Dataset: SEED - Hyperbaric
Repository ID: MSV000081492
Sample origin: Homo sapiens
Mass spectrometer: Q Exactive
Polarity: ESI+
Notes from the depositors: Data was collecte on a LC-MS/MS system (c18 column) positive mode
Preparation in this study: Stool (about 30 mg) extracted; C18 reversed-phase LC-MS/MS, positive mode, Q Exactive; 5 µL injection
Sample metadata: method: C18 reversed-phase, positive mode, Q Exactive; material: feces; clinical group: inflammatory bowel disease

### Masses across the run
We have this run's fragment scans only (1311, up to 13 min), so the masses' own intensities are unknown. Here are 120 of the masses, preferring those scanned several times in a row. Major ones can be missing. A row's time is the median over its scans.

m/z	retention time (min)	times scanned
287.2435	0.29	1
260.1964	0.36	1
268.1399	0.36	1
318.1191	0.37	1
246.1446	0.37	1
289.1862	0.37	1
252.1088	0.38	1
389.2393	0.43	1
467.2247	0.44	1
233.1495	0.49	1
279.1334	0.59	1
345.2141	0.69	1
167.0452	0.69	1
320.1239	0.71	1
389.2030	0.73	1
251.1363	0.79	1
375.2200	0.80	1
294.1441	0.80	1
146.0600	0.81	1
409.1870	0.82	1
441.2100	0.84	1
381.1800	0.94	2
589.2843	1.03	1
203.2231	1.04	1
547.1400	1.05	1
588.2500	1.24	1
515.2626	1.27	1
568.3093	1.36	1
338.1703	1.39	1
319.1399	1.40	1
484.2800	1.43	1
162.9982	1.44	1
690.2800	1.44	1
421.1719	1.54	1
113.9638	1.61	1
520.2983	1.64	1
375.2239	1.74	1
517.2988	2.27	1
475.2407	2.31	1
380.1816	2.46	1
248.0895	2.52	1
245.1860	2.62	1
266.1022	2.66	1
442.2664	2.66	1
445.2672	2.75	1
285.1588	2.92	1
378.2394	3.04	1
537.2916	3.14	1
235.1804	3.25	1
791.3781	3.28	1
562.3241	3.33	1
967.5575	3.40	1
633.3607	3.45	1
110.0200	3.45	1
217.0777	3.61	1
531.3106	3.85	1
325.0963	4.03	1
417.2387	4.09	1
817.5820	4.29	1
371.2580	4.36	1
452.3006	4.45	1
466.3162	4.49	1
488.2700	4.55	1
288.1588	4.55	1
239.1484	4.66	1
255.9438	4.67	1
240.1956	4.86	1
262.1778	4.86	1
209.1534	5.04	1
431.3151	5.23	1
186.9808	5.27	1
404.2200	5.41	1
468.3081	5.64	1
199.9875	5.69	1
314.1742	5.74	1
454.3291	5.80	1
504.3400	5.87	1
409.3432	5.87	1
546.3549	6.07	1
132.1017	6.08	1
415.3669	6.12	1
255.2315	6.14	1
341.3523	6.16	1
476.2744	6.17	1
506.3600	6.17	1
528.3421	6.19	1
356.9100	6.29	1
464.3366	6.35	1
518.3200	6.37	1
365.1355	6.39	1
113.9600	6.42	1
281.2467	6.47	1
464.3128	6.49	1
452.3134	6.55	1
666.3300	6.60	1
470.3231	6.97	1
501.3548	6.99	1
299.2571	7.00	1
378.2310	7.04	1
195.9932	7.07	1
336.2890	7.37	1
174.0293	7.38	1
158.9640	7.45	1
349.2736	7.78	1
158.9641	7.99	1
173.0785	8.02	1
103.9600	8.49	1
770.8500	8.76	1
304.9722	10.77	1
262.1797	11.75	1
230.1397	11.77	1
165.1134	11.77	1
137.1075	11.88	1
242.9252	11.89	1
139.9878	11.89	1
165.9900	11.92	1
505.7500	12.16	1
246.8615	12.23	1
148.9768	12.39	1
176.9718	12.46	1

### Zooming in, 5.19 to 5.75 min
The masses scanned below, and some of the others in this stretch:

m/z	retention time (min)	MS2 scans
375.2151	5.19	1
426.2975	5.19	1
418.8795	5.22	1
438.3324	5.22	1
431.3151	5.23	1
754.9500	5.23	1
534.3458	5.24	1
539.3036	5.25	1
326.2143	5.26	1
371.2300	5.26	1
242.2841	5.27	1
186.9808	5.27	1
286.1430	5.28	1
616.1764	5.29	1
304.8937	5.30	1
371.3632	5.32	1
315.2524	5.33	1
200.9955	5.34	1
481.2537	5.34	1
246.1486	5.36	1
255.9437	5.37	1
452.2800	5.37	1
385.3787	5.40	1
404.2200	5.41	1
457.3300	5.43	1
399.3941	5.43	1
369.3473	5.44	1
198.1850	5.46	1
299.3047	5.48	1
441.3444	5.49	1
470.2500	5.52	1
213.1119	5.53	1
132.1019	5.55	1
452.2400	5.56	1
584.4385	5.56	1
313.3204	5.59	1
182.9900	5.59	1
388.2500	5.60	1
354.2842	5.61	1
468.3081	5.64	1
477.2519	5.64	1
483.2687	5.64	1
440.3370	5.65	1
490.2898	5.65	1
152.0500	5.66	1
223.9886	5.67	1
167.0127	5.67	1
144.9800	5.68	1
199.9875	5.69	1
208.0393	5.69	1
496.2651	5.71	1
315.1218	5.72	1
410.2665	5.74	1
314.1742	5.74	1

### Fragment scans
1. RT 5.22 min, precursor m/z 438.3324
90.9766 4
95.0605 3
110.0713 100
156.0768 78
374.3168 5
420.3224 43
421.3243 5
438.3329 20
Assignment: Likely formula C24H43N3O4 ([M+H]+, ion C24H44N3O4+). Estimated probability 1.00.
Fragment ions:
- m/z 438.3329 C24H44N3O4+ precursor
- m/z 420.3224 C24H42N3O3+ (loss of H2O)
- m/z 374.3168 C23H40N3O+ (loss of CH2O2 + H2O)
- m/z 156.0768 C6H10N3O2+
- m/z 110.0713 C5H8N3+

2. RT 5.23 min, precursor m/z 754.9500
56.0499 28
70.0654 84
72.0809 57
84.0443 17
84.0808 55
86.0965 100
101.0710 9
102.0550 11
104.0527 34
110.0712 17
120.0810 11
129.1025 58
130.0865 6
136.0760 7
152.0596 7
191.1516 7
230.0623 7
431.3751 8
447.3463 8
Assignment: By mass alone: 136.0760 C8H10NO+, 130.0865 C6H12NO2+, 129.1025 C6H13N2O+, 120.0810 C8H10N+, 110.0712 C5H8N3+, 102.0550 C4H8NO2+, 101.0710 C4H9N2O+, 86.0965 C5H12N+, 84.0808 C5H10N+, 84.0443 C4H6NO+, 72.0809 C4H10N+, 70.0654 C4H8N+, 56.0499 C3H6N+. Commonly read as 110.0712 (histidine immonium), 86.0965 (leucine or isoleucine immonium), 84.0808 (lysine or pipecolate immonium), though other structures fit.

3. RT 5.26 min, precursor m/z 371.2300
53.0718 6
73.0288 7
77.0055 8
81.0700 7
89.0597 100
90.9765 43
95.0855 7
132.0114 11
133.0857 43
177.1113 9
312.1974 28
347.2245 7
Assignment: By mass alone: 95.0855 C7H11+, 89.0597 C4H9O2+, 81.0700 C6H9+, 73.0288 C3H5O2+. Commonly read as 89.0597 (polyethylene glycol unit), though other structures fit.

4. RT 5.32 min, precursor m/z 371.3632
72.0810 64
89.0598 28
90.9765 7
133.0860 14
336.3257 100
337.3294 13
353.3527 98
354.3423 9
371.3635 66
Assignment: Likely formula C22H46N2O2 ([M+H]+, ion C22H47N2O2+). Estimated probability 0.96. Class: Fatty Acyls.
Possible structures for C22H46N2O2 [M+H]+ (probability):
- CCCCCCC(O)CCCCCCCCCCC(=O)NCCCCN (in silico): 0.12
- CCCCCCCCC(O)CCCCCCCCC(=O)NCCCCN (in silico): 0.04
- CCCCCCCCCC(O)CCCCCCCC(=O)NCCCCN (in silico): 0.03
- something else: 0.81
Fragment ions:
- m/z 371.3635 C22H47N2O2+ precursor
- m/z 353.3527 C22H45N2O+ (loss of H2O)
- m/z 336.3257 C22H42NO+ (loss of H2O + NH3)
- m/z 72.0810 C4H10N+

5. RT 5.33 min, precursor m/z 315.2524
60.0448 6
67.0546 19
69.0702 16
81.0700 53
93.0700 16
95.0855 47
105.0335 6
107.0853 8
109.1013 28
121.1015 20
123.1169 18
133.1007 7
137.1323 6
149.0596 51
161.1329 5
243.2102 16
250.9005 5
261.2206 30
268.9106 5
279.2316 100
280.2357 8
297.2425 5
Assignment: Likely formula C18H34O4 ([M+H]+, ion C18H35O4+). Estimated probability 0.76. Class: Fatty Acyls.
Fragment ions:
- m/z 297.2425 C18H33O3+ (loss of H2O)
- m/z 279.2316 C18H31O2+ (loss of 2 H2O)
- m/z 261.2206 C18H29O+ (loss of 3 H2O)
- m/z 243.2102 C18H27+
- m/z 161.1329 C12H17+
- m/z 137.1323 C10H17+
- m/z 133.1007 C10H13+
- m/z 123.1169 C9H15+
- m/z 121.1015 C9H13+
- m/z 109.1013 C8H13+
- m/z 107.0853 C8H11+
- m/z 105.0335 C7H5O+
- m/z 95.0855 C7H11+
- m/z 93.0700 C7H9+
- m/z 81.0700 C6H9+
- m/z 69.0702 C5H9+
- m/z 67.0546 C5H7+

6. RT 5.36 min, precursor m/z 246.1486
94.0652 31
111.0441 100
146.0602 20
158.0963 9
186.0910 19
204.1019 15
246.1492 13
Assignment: Likely formula C15H19NO2 ([M+H]+, ion C15H20NO2+). Estimated probability 0.82.
Fragment ions:
- m/z 246.1492 C15H20NO2+ precursor
- m/z 204.1019 C12H14NO2+ (loss of C3H6)
- m/z 186.0910 C12H12NO+ (loss of C3H8O)
- m/z 158.0963 C11H12N+ (loss of C4H8O2)
- m/z 146.0602 C9H8NO+
- m/z 111.0441 C6H7O2+
- m/z 94.0652 C6H8N+

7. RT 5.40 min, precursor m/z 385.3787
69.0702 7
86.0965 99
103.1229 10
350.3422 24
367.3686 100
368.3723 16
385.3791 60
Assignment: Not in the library, but it fragments like 3-hydroxylauroyl cadaverine (CCCCCCCCCC(O)CC(=O)NCCCCCN) offset by +84.0939 = +C6H12. 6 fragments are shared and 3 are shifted. That gives C23H48N2O2 ([M+H]+). Suggests C6H12 more (longer chain). The formula is firmer than the structure.
Fragment ions:
- m/z 385.3791 C23H49N2O2+ precursor
- m/z 367.3686 C23H47N2O+ (loss of H2O)
- m/z 350.3422 C23H44NO+ (loss of H2O + NH3)
- m/z 103.1229 C5H15N2+
- m/z 86.0965 C5H12N+
- m/z 69.0702 C5H9+

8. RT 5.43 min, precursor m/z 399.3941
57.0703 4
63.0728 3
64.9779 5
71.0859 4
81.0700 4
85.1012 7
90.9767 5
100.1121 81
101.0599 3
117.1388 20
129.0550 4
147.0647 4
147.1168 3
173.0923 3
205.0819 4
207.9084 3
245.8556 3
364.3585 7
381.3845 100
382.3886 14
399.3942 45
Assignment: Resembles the [M+H]+ spectrum of 3-hydroxyoctadecanoyl amylamine (CCCCCCCCCCCCCCCC(O)CC(=O)NCCCCC, m/z 370.3680); the precursor differs by +CH3N. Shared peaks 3, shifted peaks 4. So [M+H]+ of C24H50N2O2. The scaffold is a hypothesis.
Fragment ions:
- m/z 399.3942 C24H51N2O2+ precursor
- m/z 381.3845 C24H49N2O+ (loss of H2O)
- m/z 117.1388 C6H17N2+
- m/z 100.1121 C6H14N+
- m/z 85.1012 C6H13+
- m/z 81.0700 C6H9+
- m/z 71.0859 C5H11+
- m/z 57.0703 C4H9+

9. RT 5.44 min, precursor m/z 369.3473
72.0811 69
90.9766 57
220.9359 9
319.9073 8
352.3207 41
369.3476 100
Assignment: Ion formula C22H45N2O2+; adduct and structure open. Estimated probability 0.98.
Fragment ions:
- m/z 369.3476 C22H45N2O2+ precursor
- m/z 352.3207 C22H42NO2+ (loss of NH3)
- m/z 72.0811 C4H10N+

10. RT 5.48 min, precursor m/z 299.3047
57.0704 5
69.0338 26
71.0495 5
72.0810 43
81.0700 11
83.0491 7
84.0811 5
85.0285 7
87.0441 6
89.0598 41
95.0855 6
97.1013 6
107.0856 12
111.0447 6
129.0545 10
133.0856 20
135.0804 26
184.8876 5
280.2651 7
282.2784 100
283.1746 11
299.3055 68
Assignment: [M+H]+ of C18H38N2O; a weak lead is N-(4-aminobutyl)tetradecanamide, CCCCCCCCCCCCCC(=O)NCCCCN or something close to it. Estimated probability 0.63.
Possible structures for C18H38N2O [M+H]+ (probability):
- N-(4-aminobutyl)tetradecanamide, CCCCCCCCCCCCCC(=O)NCCCCN: 0.10
- something else: 0.90
Fragment ions:
- m/z 299.3055 C18H39N2O+ precursor
- m/z 282.2784 C18H36NO+ (loss of NH3)
- m/z 107.0856 C8H11+
- m/z 97.1013 C7H13+
- m/z 95.0855 C7H11+
- m/z 84.0811 C5H10N+
- m/z 83.0491 C5H7O+
- m/z 81.0700 C6H9+
- m/z 72.0810 C4H10N+
- m/z 71.0495 C4H7O+
- m/z 69.0338 C4H5O+
- m/z 57.0704 C4H9+

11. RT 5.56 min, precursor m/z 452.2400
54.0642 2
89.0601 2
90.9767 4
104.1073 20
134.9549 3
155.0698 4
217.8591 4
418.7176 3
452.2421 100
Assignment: Tentatively the lipid LPS 14:0 (C20H40NO9P, [M+H-H2O]+). This ion alone may not settle the call. Estimated probability 0.53.
Fragment ions:
- m/z 452.2421 C20H39NO8P+ precursor
- m/z 155.0698 C8H11O3+
- m/z 104.1073 C5H14NO+
- m/z 89.0601 C4H9O2+

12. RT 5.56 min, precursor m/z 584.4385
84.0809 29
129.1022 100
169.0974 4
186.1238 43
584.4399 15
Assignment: Ion formula C30H58N5O6+; adduct and structure open. Estimated probability 0.98.
Fragment ions:
- m/z 584.4399 C30H58N5O6+ precursor
- m/z 186.1238 C8H16N3O2+
- m/z 169.0974 C8H13N2O2+
- m/z 129.1022 C6H13N2O+
- m/z 84.0809 C5H10N+

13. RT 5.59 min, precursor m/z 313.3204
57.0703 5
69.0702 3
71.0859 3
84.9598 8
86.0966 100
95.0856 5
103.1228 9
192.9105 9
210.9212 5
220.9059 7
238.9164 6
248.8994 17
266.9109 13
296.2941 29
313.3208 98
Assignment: [M+H]+ of C19H40N2O; a weak lead is N-(5-aminopentyl)tetradecanamide, CCCCCCCCCCCCCC(=O)NCCCCCN or something close to it. This structure is predicted, not taken from a compound database. Estimated probability 0.75. Class: Fatty Acyls.
Fragment ions:
- m/z 313.3208 C19H41N2O+ precursor
- m/z 296.2941 C19H38NO+ (loss of NH3)
- m/z 103.1228 C5H15N2+
- m/z 95.0856 C7H11+
- m/z 86.0966 C5H12N+
- m/z 57.0703 C4H9+

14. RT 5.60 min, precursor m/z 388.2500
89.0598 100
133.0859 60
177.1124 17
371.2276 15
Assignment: By mass alone: 133.0859 C6H13O3+, 89.0598 C4H9O2+. Commonly read as 133.0859 (polyethylene glycol unit), 89.0598 (polyethylene glycol unit), though other structures fit. Formula candidates: C20H38NO4S+, score 0.29.

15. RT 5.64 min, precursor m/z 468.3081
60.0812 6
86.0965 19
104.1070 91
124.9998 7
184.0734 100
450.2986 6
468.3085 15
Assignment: [M+H]+ of LPC 14:0, C22H46NO7P (rule-based lipid annotation).
Fragment ions:
- m/z 468.3085 C22H47NO7P+ precursor
- m/z 450.2986 C22H45NO6P+ (loss of H2O)
- m/z 184.0734 C5H15NO4P+
- m/z 124.9998 C2H6O4P+
- m/z 104.1070 C5H14NO+
- m/z 86.0965 C5H12N+
- m/z 60.0812 C3H10N+

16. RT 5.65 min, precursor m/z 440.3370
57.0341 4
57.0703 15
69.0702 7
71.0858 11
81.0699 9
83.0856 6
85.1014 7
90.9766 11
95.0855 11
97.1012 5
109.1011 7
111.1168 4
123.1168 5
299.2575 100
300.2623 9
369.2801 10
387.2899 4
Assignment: Likely formula C25H42O5 ([M+NH4]+, ion C25H46NO5+). Estimated probability 0.79.
Fragment ions:
- m/z 387.2899 C25H39O3+ (loss of 2 H2O + NH3)
- m/z 369.2801 C25H37O2+
- m/z 299.2575 C18H35O3+
- m/z 123.1168 C9H15+
- m/z 109.1011 C8H13+
- m/z 97.1012 C7H13+
- m/z 95.0855 C7H11+
- m/z 85.1014 C6H13+
- m/z 83.0856 C6H11+
- m/z 81.0699 C6H9+
- m/z 71.0858 C5H11+
- m/z 69.0702 C5H9+
- m/z 57.0703 C4H9+
- m/z 57.0341 C3H5O+

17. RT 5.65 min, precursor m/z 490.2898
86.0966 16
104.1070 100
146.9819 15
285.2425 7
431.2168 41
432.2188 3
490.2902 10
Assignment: Appears at about the same time as scan 15, and the two masses fit one molecule, C22H46NO7P, as [M+H]+ there and [M+Na]+ here. [M+Na]+ of LPC 14:0, C22H46NO7P; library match, given at the level the spectrum supports. (lysophosphatidylcholine).
Fragment ions:
- m/z 490.2902 C22H46NNaO7P+ precursor
- m/z 431.2168 C19H37NaO7P+ (loss of C3H9N)
- m/z 285.2425 C17H33O3+
- m/z 146.9819 C2H5NaO4P+
- m/z 104.1070 C5H14NO+
- m/z 86.0966 C5H12N+

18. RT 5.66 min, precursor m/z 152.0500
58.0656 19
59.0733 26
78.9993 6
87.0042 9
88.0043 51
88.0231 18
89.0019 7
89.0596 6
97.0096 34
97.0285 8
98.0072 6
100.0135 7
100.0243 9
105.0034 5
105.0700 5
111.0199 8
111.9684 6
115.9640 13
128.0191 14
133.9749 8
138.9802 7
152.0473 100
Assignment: By mass alone: 89.0596 C4H9O2+, 58.0656 C3H8N+.

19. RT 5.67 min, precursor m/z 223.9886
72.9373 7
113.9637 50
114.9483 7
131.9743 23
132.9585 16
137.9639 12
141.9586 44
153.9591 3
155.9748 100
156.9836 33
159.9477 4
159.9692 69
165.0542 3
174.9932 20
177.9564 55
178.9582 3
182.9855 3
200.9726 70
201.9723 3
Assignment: Reads as inorganic or metal-containing ion. Estimated probability 0.80.

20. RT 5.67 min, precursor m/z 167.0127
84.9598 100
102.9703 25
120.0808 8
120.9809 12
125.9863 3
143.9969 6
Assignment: Reads as inorganic or metal-containing ion. Estimated probability 0.80.

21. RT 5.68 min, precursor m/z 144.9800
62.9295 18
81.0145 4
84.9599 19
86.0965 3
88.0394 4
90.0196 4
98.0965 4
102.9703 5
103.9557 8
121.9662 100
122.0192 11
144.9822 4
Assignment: Reads as inorganic or metal-containing ion. Estimated probability 0.80.

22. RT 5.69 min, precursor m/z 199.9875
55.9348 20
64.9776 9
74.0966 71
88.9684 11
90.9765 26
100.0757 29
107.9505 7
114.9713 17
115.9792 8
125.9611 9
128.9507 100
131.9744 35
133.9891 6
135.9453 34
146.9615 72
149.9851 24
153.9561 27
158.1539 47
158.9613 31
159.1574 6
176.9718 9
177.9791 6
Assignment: Reads as inorganic or metal-containing ion. Estimated probability 0.80.

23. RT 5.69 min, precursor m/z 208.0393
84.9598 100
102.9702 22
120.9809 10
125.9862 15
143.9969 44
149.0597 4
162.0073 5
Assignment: Probably not a sample metabolite as such: calcium adduct ion, CaC7H10N3O2+. Estimated probability 0.80.

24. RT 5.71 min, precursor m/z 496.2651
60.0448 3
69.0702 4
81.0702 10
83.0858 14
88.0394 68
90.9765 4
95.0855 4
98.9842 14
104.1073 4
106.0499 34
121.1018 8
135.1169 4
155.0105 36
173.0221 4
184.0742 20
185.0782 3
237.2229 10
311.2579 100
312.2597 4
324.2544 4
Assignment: Tentatively the lipid LPS 16:1 (C22H42NO9P, [M+H]+). Estimated probability 0.53.
Fragment ions:
- m/z 324.2544 C19H34NO3+
- m/z 311.2579 C19H35O3+
- m/z 184.0742 C5H15NO4P+
- m/z 155.0105 C3H8O5P+
- m/z 135.1169 C10H15+
- m/z 121.1018 C9H13+
- m/z 106.0499 C3H8NO3+
- m/z 104.1073 C5H14NO+
- m/z 98.9842 H4O4P+
- m/z 88.0394 C3H6NO2+
- m/z 83.0858 C6H11+
- m/z 81.0702 C6H9+

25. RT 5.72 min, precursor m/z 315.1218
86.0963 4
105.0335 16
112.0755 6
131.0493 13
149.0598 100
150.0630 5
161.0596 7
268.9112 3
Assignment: [M+H]+ of C18H18O5, probably Diethylene glycol dibenzoate, O=C(OCCOCCOC(=O)c1ccccc1)c1ccccc1. Estimated probability 0.82.
Possible structures for C18H18O5 [M+H]+ (probability):
- Diethylene glycol dibenzoate, O=C(OCCOCCOC(=O)c1ccccc1)c1ccccc1: 0.82
- something else: 0.18
Fragment ions:
- m/z 161.0596 C10H9O2+
- m/z 149.0598 C9H9O2+
- m/z 131.0493 C9H7O+
- m/z 105.0335 C7H5O+ benzoyl

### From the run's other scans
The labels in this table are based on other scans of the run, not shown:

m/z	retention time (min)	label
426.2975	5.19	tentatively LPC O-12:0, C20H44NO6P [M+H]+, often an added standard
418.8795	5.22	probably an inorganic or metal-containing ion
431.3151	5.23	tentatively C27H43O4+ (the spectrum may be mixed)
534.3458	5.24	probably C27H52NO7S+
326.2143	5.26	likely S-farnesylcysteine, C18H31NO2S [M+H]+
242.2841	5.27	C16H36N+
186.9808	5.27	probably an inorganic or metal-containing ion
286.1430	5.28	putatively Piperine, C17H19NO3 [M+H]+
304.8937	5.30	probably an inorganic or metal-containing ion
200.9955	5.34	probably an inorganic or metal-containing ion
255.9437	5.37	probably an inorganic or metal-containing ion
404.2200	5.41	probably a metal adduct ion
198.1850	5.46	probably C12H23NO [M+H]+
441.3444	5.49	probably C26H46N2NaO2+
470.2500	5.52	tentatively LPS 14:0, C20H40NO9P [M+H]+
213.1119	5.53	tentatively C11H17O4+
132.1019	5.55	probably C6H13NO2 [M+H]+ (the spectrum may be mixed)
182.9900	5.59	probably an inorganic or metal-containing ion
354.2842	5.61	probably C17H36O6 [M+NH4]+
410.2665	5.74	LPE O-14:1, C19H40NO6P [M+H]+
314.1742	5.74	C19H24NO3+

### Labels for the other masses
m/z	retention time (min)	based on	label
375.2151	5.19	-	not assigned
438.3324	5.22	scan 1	probably C24H43N3O4 [M+H]+
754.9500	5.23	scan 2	not assigned
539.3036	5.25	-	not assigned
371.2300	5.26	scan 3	not assigned
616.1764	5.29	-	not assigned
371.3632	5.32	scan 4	probably C22H46N2O2 [M+H]+
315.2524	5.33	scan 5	probably C18H34O4 [M+H]+
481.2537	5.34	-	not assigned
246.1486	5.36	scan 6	probably C15H19NO2 [M+H]+
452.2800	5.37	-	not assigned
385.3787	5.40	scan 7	probably C23H48N2O2 [M+H]+
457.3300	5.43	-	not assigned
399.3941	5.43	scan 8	probably C24H50N2O2 [M+H]+
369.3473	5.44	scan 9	C22H45N2O2+
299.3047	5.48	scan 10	tentatively N-(4-aminobutyl)tetradecanamide or an isomer, C18H38N2O [M+H]+
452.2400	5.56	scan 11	tentatively LPS 14:0, C20H40NO9P [M+H-H2O]+
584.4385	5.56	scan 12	C30H58N5O6+
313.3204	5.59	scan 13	tentatively N-(5-aminopentyl)tetradecanamide or an isomer, C19H40N2O [M+H]+
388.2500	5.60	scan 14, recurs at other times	not assigned (perhaps background, or a peak's tail)
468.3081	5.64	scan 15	LPC 14:0, C22H46NO7P [M+H]+
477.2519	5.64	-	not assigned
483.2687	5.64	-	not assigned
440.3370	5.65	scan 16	probably C25H42O5 [M+NH4]+
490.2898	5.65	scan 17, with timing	probably [M+Na]+ of the molecule that gives 468.3081 (LPC 14:0)
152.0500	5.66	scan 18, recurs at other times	not assigned (perhaps background, or a peak's tail)
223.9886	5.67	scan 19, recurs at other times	probably an inorganic or metal-containing ion (perhaps background, or a peak's tail)
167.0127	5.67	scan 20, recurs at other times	probably an inorganic or metal-containing ion (perhaps background, or a peak's tail)
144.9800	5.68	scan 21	probably an inorganic or metal-containing ion
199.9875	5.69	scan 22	probably an inorganic or metal-containing ion
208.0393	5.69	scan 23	probably a calcium adduct ion
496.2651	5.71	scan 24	tentatively LPS 16:1, C22H42NO9P [M+H]+
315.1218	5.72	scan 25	likely Diethylene glycol dibenzoate, C18H18O5 [M+H]+, usually a lab contaminant

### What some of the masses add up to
- At 5.64 min, 2 masses probably come from one molecule, LPC 14:0 (C22H46NO7P): 468.3081 [M+H]+ and 490.2898 [M+Na]+.